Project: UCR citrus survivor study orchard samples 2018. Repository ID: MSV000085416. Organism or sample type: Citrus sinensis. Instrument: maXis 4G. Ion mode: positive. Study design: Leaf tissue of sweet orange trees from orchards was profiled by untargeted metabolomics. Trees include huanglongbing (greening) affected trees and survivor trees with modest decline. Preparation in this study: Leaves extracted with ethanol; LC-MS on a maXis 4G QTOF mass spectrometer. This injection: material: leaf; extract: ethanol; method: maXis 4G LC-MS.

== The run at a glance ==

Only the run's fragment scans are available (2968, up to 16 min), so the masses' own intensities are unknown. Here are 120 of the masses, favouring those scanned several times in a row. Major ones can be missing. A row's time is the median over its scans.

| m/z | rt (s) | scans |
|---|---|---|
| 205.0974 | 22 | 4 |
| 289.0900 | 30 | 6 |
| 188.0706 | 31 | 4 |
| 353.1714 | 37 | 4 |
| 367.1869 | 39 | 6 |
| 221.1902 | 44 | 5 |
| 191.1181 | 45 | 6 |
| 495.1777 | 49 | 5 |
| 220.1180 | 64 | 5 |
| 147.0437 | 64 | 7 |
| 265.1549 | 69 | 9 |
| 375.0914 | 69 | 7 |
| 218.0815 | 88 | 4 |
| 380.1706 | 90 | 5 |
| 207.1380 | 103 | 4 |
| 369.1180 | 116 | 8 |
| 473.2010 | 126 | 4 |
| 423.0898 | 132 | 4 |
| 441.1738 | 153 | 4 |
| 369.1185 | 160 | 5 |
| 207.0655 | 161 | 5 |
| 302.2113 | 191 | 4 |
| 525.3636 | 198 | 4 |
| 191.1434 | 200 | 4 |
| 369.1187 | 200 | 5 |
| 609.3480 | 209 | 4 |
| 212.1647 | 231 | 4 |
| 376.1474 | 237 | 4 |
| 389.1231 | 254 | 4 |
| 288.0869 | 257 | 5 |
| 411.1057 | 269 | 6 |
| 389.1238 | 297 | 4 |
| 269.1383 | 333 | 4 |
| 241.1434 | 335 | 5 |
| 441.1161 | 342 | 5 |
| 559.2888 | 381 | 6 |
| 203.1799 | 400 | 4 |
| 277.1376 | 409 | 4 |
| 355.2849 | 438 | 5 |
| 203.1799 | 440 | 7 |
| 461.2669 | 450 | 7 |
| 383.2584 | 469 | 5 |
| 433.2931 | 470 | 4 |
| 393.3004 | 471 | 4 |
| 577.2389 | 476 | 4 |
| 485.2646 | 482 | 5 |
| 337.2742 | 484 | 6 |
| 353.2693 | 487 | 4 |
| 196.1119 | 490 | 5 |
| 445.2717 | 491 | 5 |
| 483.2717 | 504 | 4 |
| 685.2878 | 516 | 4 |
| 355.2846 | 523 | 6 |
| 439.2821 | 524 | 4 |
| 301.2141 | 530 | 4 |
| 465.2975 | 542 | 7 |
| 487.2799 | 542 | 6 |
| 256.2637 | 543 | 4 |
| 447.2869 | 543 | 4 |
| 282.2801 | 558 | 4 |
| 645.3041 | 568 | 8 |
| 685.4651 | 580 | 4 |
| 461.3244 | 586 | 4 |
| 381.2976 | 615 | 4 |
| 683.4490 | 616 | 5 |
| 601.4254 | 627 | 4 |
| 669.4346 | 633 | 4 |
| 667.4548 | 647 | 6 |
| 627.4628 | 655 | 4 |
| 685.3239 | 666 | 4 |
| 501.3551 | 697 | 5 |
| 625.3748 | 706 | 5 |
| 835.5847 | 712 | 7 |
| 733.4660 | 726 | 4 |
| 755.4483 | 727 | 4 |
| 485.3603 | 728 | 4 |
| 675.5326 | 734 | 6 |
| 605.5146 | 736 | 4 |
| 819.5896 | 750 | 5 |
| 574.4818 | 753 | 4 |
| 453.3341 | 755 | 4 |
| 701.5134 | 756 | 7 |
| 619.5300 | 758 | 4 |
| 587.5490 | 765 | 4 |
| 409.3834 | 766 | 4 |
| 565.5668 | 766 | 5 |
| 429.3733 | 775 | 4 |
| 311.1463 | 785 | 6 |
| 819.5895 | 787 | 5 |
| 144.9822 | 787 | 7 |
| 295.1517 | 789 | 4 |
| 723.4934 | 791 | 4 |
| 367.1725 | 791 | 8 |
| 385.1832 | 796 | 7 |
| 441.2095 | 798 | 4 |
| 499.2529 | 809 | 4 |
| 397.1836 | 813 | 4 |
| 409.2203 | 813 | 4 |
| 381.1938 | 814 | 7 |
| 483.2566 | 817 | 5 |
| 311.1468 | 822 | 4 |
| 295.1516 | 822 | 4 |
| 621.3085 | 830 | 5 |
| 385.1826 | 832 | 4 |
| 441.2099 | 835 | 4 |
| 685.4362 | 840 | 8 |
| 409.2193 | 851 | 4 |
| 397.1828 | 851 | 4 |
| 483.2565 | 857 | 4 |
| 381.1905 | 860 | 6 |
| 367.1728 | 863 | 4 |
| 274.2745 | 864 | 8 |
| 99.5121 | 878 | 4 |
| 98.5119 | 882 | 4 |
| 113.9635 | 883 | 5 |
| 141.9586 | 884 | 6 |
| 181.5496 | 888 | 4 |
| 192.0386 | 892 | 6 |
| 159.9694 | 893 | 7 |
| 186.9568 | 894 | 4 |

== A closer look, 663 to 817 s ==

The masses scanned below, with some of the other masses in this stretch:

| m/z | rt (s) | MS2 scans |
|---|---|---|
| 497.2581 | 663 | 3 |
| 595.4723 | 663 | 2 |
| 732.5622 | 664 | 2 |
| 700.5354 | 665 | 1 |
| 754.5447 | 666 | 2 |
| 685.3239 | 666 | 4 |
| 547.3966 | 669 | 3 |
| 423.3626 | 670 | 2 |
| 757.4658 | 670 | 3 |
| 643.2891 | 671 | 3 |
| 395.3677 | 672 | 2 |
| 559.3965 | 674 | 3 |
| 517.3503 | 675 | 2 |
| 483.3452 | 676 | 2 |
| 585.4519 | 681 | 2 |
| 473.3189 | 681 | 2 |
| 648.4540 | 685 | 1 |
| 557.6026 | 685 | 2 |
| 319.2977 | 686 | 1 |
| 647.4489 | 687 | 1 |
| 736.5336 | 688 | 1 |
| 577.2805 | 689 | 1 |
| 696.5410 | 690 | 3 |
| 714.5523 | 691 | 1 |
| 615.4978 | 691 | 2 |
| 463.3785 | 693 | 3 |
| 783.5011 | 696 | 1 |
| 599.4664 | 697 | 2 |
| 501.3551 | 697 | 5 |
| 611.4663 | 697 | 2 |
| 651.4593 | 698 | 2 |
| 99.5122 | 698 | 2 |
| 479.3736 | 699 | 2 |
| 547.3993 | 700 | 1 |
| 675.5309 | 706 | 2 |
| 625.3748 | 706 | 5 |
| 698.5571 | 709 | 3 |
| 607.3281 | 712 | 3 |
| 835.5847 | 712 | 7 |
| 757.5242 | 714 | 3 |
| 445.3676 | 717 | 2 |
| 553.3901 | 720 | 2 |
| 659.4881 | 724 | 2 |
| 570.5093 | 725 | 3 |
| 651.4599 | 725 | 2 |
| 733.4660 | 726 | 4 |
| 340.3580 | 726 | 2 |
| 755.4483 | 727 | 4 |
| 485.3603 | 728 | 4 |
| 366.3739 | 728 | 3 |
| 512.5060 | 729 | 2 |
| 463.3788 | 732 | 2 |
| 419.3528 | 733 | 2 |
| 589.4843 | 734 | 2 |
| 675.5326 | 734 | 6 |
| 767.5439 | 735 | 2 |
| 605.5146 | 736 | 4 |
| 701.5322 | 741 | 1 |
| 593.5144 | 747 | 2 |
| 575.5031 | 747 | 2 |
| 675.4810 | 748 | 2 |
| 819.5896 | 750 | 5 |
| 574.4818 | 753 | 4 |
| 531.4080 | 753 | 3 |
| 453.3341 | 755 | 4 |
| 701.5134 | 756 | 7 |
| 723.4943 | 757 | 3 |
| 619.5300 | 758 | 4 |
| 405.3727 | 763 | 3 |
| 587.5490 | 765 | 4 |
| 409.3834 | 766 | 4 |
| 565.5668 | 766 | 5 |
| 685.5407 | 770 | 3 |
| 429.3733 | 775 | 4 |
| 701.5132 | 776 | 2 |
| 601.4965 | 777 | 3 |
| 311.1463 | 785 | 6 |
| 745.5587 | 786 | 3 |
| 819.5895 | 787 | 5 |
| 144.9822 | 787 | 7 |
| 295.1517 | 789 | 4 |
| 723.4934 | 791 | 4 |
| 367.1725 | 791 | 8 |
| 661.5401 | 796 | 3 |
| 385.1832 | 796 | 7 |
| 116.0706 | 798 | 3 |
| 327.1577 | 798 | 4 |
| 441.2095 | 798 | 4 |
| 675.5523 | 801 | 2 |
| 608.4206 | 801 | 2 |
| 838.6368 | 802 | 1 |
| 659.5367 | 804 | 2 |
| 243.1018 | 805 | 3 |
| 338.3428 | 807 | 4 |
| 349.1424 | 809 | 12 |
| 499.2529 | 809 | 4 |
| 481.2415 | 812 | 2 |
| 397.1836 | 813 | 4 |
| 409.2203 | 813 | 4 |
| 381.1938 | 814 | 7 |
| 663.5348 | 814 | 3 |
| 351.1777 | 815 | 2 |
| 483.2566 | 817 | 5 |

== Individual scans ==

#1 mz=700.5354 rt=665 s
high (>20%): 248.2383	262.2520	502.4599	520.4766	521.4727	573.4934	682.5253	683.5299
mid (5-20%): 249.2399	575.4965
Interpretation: [M+H]+ of HexCer 33:2;O3, C39H73NO9. Estimated probability 0.95.
Peak formulas, by exact mass:
  248.2383 C17H30N+
  262.2520 C18H32N+
  521.4727 C37H61O+
  682.5253 C39H72NO8+ loss of H2O
  683.5299 C39H73NO8+•

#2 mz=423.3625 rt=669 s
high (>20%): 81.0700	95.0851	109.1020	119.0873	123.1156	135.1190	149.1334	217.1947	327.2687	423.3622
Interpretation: Ion formula C30H47O+; adduct and structure open. Estimated probability 0.98.
Peak formulas, by exact mass:
  81.0700 C6H9+
  95.0851 C7H11+
  109.1020 C8H13+
  149.1334 C11H17+
  217.1947 C16H25+
  327.2687 C23H35O+ loss of C7H12

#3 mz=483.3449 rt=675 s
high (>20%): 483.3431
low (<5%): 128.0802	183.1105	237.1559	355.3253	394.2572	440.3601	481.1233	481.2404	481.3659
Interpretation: Best ion formula, uncertain: C29H48NaO4+. A better scan would help confirm this.

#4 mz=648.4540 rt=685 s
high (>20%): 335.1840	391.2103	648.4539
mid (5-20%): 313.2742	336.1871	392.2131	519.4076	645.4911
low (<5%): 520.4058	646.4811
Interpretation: C36H64NaO8+; most likely C36H64O8 as [M+Na]+. No structure assigned. The selected precursor is its M+1 isotope peak. Estimated probability 0.71.

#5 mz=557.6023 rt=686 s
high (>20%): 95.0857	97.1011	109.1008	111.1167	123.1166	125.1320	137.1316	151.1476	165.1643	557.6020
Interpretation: Best ion formula, uncertain: C40H77+. Estimated probability 0.90.
Peak formulas, by exact mass:
  95.0857 C7H11+
  97.1011 C7H13+
  109.1008 C8H13+
  111.1167 C8H15+
  123.1166 C9H15+
  125.1320 C9H17+
  137.1316 C10H17+
  151.1476 C11H19+
  165.1643 C12H21+
  557.6020 precursor

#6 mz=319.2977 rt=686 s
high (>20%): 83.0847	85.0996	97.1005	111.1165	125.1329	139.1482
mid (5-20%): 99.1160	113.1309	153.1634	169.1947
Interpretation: Small ions: 169.1947 C12H25+, 153.1634 C11H21+, 139.1482 C10H19+, 125.1329 C9H17+, 111.1165 C8H15+, 99.1160 C7H15+, 97.1005 C7H13+, 83.0847 C6H11+. No confident formula. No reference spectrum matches.

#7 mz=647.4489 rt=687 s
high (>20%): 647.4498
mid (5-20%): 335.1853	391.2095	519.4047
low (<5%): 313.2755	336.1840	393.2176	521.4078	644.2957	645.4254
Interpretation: C36H64NaO8+; most likely C36H64O8 as [M+Na]+. No structure assigned. A better scan would help confirm this. Estimated probability 0.72.
Peak formulas, by exact mass:
  313.2755 C19H37O3+
  335.1853 C19H27O5+
  391.2095 C20H32NaO6+
  647.4498 precursor

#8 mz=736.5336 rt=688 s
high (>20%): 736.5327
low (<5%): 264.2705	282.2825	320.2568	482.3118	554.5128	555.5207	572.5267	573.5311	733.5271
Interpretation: Best ion formula, uncertain: C40H75NNaO9+. A better scan would help confirm this. Estimated probability 0.69.
Peak formulas, by exact mass:
  554.5128 C34H68NO4+ loss of C6H7NaO5
  572.5267 C34H70NO5+ loss of C6H5NaO4
  736.5327 precursor

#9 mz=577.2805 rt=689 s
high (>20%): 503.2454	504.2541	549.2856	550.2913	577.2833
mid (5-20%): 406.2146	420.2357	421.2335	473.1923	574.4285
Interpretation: Neutral losses: CO to 549.2856. No confident formula. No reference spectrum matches.

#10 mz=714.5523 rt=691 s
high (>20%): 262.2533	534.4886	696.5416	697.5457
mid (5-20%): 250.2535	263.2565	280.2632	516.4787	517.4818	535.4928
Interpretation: A weak lead: HexCer 34:2;O3, C40H75NO9, [M+H]+. Estimated probability 0.52.
Peak formulas, by exact mass:
  250.2535 C17H32N+
  262.2533 C18H32N+
  280.2632 C18H34NO+
  516.4787 C34H62NO2+ loss of C6H14O7
  534.4886 C34H64NO3+ loss of C6H12O6
  696.5416 C40H74NO8+ loss of H2O
  697.5457 C40H75NO8+•

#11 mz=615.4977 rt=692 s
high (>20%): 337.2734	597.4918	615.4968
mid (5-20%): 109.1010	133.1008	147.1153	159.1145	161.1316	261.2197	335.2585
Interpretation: Best ion formula, uncertain: C39H67O5+.

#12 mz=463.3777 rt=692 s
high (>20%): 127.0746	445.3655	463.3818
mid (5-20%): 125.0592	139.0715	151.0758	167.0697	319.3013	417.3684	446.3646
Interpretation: Neutral losses: H2O to 445.3655. No confident formula. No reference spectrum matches.

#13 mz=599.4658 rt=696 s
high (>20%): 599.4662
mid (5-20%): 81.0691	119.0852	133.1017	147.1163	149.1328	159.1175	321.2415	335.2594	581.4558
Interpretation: Best ion formula, uncertain: C38H63O5+. Estimated probability 0.57.
Peak formulas, by exact mass:
  81.0691 C6H9+
  119.0852 C9H11+
  133.1017 C10H13+
  147.1163 C11H15+
  149.1328 C11H17+
  159.1175 C12H15+
  321.2415 C20H33O3+
  335.2594 C21H35O3+
  581.4558 C38H61O4+ loss of H2O
  599.4662 precursor

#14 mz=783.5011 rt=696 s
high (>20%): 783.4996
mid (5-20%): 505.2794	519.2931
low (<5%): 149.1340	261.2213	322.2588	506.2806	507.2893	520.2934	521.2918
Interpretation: Best ion formula, uncertain: C44H72NaO10+. Estimated probability 0.84.
Peak formulas, by exact mass:
  261.2213 C18H29O+
  783.4996 precursor

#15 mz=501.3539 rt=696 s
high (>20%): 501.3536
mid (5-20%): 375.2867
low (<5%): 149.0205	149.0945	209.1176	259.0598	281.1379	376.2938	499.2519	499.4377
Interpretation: Best ion formula, uncertain: C29H50NaO5+. Another ion of the same compound would help confirm this. Estimated probability 0.59.
Peak formulas, by exact mass:
  149.0205 C6H6NaO3+
  149.0945 C8H14NaO+
  209.1176 C12H17O3+
  281.1379 C15H21O5+
  375.2867 C22H40NaO3+ loss of C7H10O2
  501.3536 precursor

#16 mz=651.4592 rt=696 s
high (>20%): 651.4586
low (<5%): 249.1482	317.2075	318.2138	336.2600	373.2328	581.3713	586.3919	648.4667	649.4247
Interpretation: No confident formula. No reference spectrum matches.

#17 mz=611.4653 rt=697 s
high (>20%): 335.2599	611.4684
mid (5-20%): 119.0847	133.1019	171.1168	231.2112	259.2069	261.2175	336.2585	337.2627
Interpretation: Best ion formula, uncertain: C39H63O5+.

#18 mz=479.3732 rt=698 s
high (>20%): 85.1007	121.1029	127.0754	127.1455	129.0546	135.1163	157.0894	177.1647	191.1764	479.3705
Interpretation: Best ion formula, uncertain: C29H51O5+. Estimated probability 0.81.
Structure candidates for C29H50O5 [M+H]+, most likely first:
  0.14 Homocastasterone, CCC(C(C)C)C(O)C(O)C(C)C1CCC2C3CC(=O)C4CC(O)C(O)CC4(C)C3CCC12C
  0.10 CCC(C)C1CC2OC3C(C)CC4(CC(C)C5OC(CC(C)C)(C(C)C)CC5O4)OC3CC2O1
  0.76 other
Peak formulas, by exact mass:
  85.1007 C6H13+
  127.0754 C7H11O2+
  129.0546 C6H9O3+
  135.1163 C10H15+
  177.1647 C13H21+
  479.3705 precursor

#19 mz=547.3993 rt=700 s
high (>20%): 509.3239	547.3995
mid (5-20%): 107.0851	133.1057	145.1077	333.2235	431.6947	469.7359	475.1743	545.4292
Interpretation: Best ion formula, uncertain: C33H55O6+.

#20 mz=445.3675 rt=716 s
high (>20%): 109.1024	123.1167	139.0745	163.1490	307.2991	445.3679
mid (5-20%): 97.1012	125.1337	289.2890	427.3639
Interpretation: Ion formula C29H49O3+; adduct and structure open. Estimated probability 0.91.
Peak formulas, by exact mass:
  97.1012 C7H13+
  123.1167 C9H15+
  139.0745 C8H11O2+
  163.1490 C12H19+
  289.2890 C21H37+ loss of C8H12O3
  307.2991 C21H39O+ loss of C8H10O2
  445.3679 precursor

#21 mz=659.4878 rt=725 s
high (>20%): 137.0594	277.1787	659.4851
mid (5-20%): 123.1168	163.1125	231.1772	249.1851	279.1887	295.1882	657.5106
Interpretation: Ion formula C40H67O7+; adduct and structure open. Estimated probability 0.90.
Peak formulas, by exact mass:
  123.1168 C9H15+
  137.0594 C8H9O2+
  163.1125 C11H15O+
  249.1851 C16H25O2+
  277.1787 C17H25O3+
  659.4851 precursor

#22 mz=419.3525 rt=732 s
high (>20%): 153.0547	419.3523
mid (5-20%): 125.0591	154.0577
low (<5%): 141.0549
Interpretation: C27H47O3+; most likely C27H46O3 as [M+H]+. No structure assigned. Estimated probability 0.91.
Structure candidates for C27H46O3 [M+H]+, most likely first:
  0.08 CCCCCCCCCCCCCCCCCCCCC1=CC(=O)C=C(OC)C1=O (in silico)
  0.04 COc1c(O)cc(O)cc1CCC(C)CCCC(C)CCCC(C)CCC=C(C)C
  0.88 other
Peak formulas, by exact mass:
  125.0591 C7H9O2+
  141.0549 C7H9O3+
  153.0547 C8H9O3+
  419.3523 precursor

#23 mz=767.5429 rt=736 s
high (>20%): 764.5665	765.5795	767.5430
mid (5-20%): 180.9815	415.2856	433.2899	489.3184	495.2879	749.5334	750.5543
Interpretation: Neutral losses: H2O to 749.5334. No confident formula. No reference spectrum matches.

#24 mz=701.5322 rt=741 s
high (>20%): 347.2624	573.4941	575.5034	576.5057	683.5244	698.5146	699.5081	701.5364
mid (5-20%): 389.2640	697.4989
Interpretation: Neutral losses: H2O to 683.5244. No confident formula. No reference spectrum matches.

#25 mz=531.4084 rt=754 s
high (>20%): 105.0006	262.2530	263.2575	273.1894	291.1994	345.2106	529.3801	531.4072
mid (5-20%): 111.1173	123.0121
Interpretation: [M+H]+ of C30H58O5S; probably CCCCCCCCCCCCOC(=O)CCSCCC(=O)OCCCCCCC(O)CCCCC or a near isomer. Estimated probability 0.76.
Peak formulas, by exact mass:
  105.0006 C3H5O2S+
  111.1173 C8H15+
  273.1894 C15H29O2S+
  291.1994 C15H31O3S+
  345.2106 C18H33O4S+ loss of C12H26O
  531.4072 precursor

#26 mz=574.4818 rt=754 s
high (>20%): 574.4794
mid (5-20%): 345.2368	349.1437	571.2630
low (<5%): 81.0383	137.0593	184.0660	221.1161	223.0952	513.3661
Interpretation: Best ion formula, uncertain: C36H64NO4+. A better scan would help confirm this.

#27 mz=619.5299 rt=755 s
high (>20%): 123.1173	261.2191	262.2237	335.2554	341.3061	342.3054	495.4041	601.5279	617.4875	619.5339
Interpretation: Best ion formula, uncertain: C39H71O5+.

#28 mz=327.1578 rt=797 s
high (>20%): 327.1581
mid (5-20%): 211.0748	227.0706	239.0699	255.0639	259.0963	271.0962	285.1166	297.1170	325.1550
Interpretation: Ion formula C20H23O4+; adduct and structure open. A better scan would help confirm this.

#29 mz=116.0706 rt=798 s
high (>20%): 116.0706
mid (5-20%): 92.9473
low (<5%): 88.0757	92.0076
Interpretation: C5H10NO2+; most likely C5H9NO2 as [M+H]+. No structure assigned.

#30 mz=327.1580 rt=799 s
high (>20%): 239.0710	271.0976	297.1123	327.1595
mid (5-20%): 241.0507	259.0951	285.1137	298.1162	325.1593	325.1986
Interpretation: Best ion formula, uncertain: C20H23O4+. Estimated probability 0.68.
Structure candidates for C20H22O4 [M+H]+, most likely first:
  0.25 Dentatin, C=CC(C)(C)c1c2c(c(OC)c3ccc(=O)oc13)C=CC(C)(C)O2
  0.07 CC=CCc1c(C=Cc2ccc(O)c(OC)c2)cc(O)cc1OC
  0.04 C=CCc1cc(O)c(O)c(-c2cc(CC=C)cc(OC)c2OC)c1
  0.64 other
Peak formulas, by exact mass:
  239.0710 C15H11O3+ loss of C5H12O
  241.0507 C14H9O4+ loss of C6H14
  271.0976 C16H15O4+ loss of C4H8
  285.1137 C17H17O4+ loss of C3H6
  297.1123 C18H17O4+ loss of C2H6
  327.1595 precursor

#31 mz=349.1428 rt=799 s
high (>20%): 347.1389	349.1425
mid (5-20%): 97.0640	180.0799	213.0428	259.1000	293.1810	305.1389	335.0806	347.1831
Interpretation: No confident formula. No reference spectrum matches.

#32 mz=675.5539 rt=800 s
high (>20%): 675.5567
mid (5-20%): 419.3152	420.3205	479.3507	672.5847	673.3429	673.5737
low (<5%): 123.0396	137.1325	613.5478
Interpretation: Small ions: 137.1325 C10H17+. No confident formula. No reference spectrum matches.

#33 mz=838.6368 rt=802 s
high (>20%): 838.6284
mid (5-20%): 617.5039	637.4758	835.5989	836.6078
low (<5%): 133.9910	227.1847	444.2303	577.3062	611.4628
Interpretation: No confident formula. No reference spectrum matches.

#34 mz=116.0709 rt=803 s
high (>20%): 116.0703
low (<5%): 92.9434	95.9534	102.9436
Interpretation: Ion formula C5H10NO2+; adduct and structure open.

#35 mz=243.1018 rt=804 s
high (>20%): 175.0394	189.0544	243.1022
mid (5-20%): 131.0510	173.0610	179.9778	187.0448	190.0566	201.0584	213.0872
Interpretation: Ion formula C15H15O3+; adduct and structure open.

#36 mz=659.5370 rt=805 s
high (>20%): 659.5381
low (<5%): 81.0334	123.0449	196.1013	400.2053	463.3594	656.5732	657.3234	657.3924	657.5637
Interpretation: Small ions: 123.0449 C7H7O2+. No confident formula. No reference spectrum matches.

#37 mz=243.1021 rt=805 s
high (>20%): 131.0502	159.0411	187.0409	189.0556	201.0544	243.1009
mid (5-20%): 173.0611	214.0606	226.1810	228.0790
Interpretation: Ion formula C15H15O3+; adduct and structure open. Estimated probability 0.99.
Peak formulas, by exact mass:
  131.0502 C9H7O+ loss of C6H8O2
  189.0556 C11H9O3+ loss of C4H6
  201.0544 C12H9O3+ loss of C3H6
  228.0790 C14H12O3+•
  243.1009 precursor

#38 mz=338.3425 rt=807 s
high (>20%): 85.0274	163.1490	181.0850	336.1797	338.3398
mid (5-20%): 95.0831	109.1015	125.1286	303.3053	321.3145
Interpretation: Best ion formula, uncertain: C22H44NO+.

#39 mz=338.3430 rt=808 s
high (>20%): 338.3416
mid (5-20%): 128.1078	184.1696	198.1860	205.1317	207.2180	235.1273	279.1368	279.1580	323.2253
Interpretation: Best ion formula, uncertain: C22H44NO+. A better scan would help confirm this.

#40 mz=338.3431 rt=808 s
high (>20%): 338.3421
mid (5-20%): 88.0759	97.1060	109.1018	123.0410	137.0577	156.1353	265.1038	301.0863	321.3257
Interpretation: Ion formula C22H44NO+; adduct and structure open. A better scan would help confirm this.

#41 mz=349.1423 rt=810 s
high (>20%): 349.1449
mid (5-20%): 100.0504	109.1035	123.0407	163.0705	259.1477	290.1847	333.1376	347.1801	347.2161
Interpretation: Small ions: 100.0504 C3H6N3O+. No confident formula. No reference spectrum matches.

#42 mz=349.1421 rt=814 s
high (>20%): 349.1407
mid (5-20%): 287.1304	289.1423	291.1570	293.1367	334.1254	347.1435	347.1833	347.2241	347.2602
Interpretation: Best ion formula, uncertain: C20H22NaO4+. Another ion of the same compound would help confirm this.

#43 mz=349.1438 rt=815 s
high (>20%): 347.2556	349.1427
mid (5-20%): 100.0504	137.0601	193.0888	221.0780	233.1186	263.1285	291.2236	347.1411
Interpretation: Small ions: 100.0504 C3H6N3O+. No confident formula. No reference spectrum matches.

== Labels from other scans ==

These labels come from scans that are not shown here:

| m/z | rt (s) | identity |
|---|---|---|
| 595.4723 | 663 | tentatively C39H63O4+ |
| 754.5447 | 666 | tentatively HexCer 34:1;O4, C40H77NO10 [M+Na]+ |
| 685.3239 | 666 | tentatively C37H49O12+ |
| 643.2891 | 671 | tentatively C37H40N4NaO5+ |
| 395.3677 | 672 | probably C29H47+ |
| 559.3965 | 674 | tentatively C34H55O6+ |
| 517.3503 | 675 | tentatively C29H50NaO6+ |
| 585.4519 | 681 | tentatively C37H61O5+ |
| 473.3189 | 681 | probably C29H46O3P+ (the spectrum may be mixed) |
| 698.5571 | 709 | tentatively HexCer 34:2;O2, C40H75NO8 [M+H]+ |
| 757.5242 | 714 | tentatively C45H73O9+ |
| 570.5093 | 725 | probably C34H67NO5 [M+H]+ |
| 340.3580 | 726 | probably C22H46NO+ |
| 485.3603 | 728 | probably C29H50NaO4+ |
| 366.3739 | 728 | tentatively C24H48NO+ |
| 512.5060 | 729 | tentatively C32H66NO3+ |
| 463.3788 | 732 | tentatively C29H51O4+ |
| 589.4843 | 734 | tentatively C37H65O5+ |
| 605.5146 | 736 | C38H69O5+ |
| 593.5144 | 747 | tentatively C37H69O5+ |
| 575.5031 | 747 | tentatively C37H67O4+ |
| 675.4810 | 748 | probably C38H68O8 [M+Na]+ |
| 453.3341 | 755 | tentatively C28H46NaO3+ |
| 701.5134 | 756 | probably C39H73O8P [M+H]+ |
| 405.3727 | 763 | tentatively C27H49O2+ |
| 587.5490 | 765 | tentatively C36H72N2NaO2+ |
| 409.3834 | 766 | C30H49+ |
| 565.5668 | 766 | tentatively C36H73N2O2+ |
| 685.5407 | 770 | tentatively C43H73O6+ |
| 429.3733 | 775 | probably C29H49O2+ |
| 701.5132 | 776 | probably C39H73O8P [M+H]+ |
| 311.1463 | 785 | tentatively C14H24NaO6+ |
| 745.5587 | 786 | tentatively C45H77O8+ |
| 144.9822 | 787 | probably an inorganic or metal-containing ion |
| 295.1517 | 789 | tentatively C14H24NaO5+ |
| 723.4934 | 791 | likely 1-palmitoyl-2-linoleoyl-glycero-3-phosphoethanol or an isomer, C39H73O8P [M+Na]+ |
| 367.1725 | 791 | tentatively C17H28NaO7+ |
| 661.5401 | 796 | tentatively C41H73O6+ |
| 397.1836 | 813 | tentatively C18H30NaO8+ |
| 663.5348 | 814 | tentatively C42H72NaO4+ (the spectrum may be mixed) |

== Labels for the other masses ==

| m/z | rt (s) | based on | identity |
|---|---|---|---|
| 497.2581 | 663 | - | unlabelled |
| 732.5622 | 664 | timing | probably [M+H]+ of the molecule that gives 754.5447 (tentatively HexCer 34:1;O4) |
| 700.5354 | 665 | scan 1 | HexCer 33:2;O3, C39H73NO9 [M+H]+ |
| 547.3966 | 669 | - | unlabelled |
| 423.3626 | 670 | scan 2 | C30H47O+ |
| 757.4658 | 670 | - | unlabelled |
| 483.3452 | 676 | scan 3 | tentatively C29H48NaO4+ |
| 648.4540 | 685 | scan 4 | perhaps an isotope peak of C36H64NaO8+ |
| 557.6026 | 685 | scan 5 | tentatively C40H77+ |
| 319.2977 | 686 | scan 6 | unlabelled |
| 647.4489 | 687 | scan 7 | probably C36H64O8 [M+Na]+ |
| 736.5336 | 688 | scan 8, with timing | probably [M+Na]+ of the molecule that gives 714.5523 (tentatively HexCer 34:2;O3) |
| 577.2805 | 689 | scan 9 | unlabelled |
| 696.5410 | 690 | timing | probably [M+H-H2O]+ of the molecule that gives 714.5523 (tentatively HexCer 34:2;O3) |
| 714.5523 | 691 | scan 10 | tentatively HexCer 34:2;O3, C40H75NO9 [M+H]+ |
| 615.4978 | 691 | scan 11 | tentatively C39H67O5+ |
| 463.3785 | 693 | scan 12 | unlabelled |
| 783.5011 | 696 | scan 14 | tentatively C44H72NaO10+ |
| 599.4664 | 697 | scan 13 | tentatively C38H63O5+ |
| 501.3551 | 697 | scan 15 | tentatively C29H50NaO5+ |
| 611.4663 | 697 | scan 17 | tentatively C39H63O5+ |
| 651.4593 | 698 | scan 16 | unlabelled |
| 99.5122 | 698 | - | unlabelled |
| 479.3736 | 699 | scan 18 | tentatively C29H51O5+ |
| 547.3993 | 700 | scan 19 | tentatively C33H55O6+ |
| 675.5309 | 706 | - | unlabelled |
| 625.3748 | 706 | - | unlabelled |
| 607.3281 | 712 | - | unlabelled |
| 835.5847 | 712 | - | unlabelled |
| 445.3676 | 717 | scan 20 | C29H49O3+ |
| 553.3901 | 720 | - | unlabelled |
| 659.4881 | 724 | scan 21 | C40H67O7+ |
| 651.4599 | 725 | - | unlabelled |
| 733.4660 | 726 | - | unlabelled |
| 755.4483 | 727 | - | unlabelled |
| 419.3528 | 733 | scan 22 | probably C27H46O3 [M+H]+ |
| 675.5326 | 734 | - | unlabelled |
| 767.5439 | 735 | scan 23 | unlabelled |
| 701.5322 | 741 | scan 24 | unlabelled |
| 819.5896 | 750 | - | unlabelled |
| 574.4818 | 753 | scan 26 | tentatively C36H64NO4+ |
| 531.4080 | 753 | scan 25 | likely CCCCCCCCCCCCOC(=O)CCSCCC(=O)OCCCCCCC(O)CCCCC or an isomer, C30H58O5S [M+H]+, usually a lab contaminant |
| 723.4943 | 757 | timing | probably [M+Na]+ of the molecule that gives 701.5134 (C39H73O8P) |
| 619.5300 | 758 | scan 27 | tentatively C39H71O5+ |
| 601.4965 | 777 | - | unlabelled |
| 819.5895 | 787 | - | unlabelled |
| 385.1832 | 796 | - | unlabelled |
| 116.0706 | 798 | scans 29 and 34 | probably C5H9NO2 [M+H]+ |
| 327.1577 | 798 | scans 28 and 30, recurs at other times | probably C20H23O4+ (perhaps background, or a peak's tail) |
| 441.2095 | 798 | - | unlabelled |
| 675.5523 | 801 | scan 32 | unlabelled |
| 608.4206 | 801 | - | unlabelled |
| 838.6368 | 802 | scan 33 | unlabelled |
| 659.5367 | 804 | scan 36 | unlabelled |
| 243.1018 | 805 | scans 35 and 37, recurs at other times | probably C15H15O3+ (perhaps background, or a peak's tail) |
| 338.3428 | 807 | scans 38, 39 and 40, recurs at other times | tentatively C22H44NO+ (perhaps background, or a peak's tail) |
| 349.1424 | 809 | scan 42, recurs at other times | tentatively C20H22NaO4+ (perhaps background, or a peak's tail) |
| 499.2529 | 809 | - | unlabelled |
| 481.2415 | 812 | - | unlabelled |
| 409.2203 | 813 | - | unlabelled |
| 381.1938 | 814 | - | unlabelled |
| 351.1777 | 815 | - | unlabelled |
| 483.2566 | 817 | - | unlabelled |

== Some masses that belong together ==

- At 666 s, 2 masses probably come from one molecule, tentatively HexCer 34:1;O4 (C40H77NO10): 754.5447 [M+Na]+ and 732.5622 [M+H]+.
- At 691 s, 3 masses probably come from one molecule, tentatively HexCer 34:2;O3 (C40H75NO9): 714.5523 [M+H]+, 736.5336 [M+Na]+ and 696.5410 [M+H-H2O]+.
- At 756 s, 2 masses probably come from one molecule, C39H73O8P: 701.5134 [M+H]+ and 723.4943 [M+Na]+.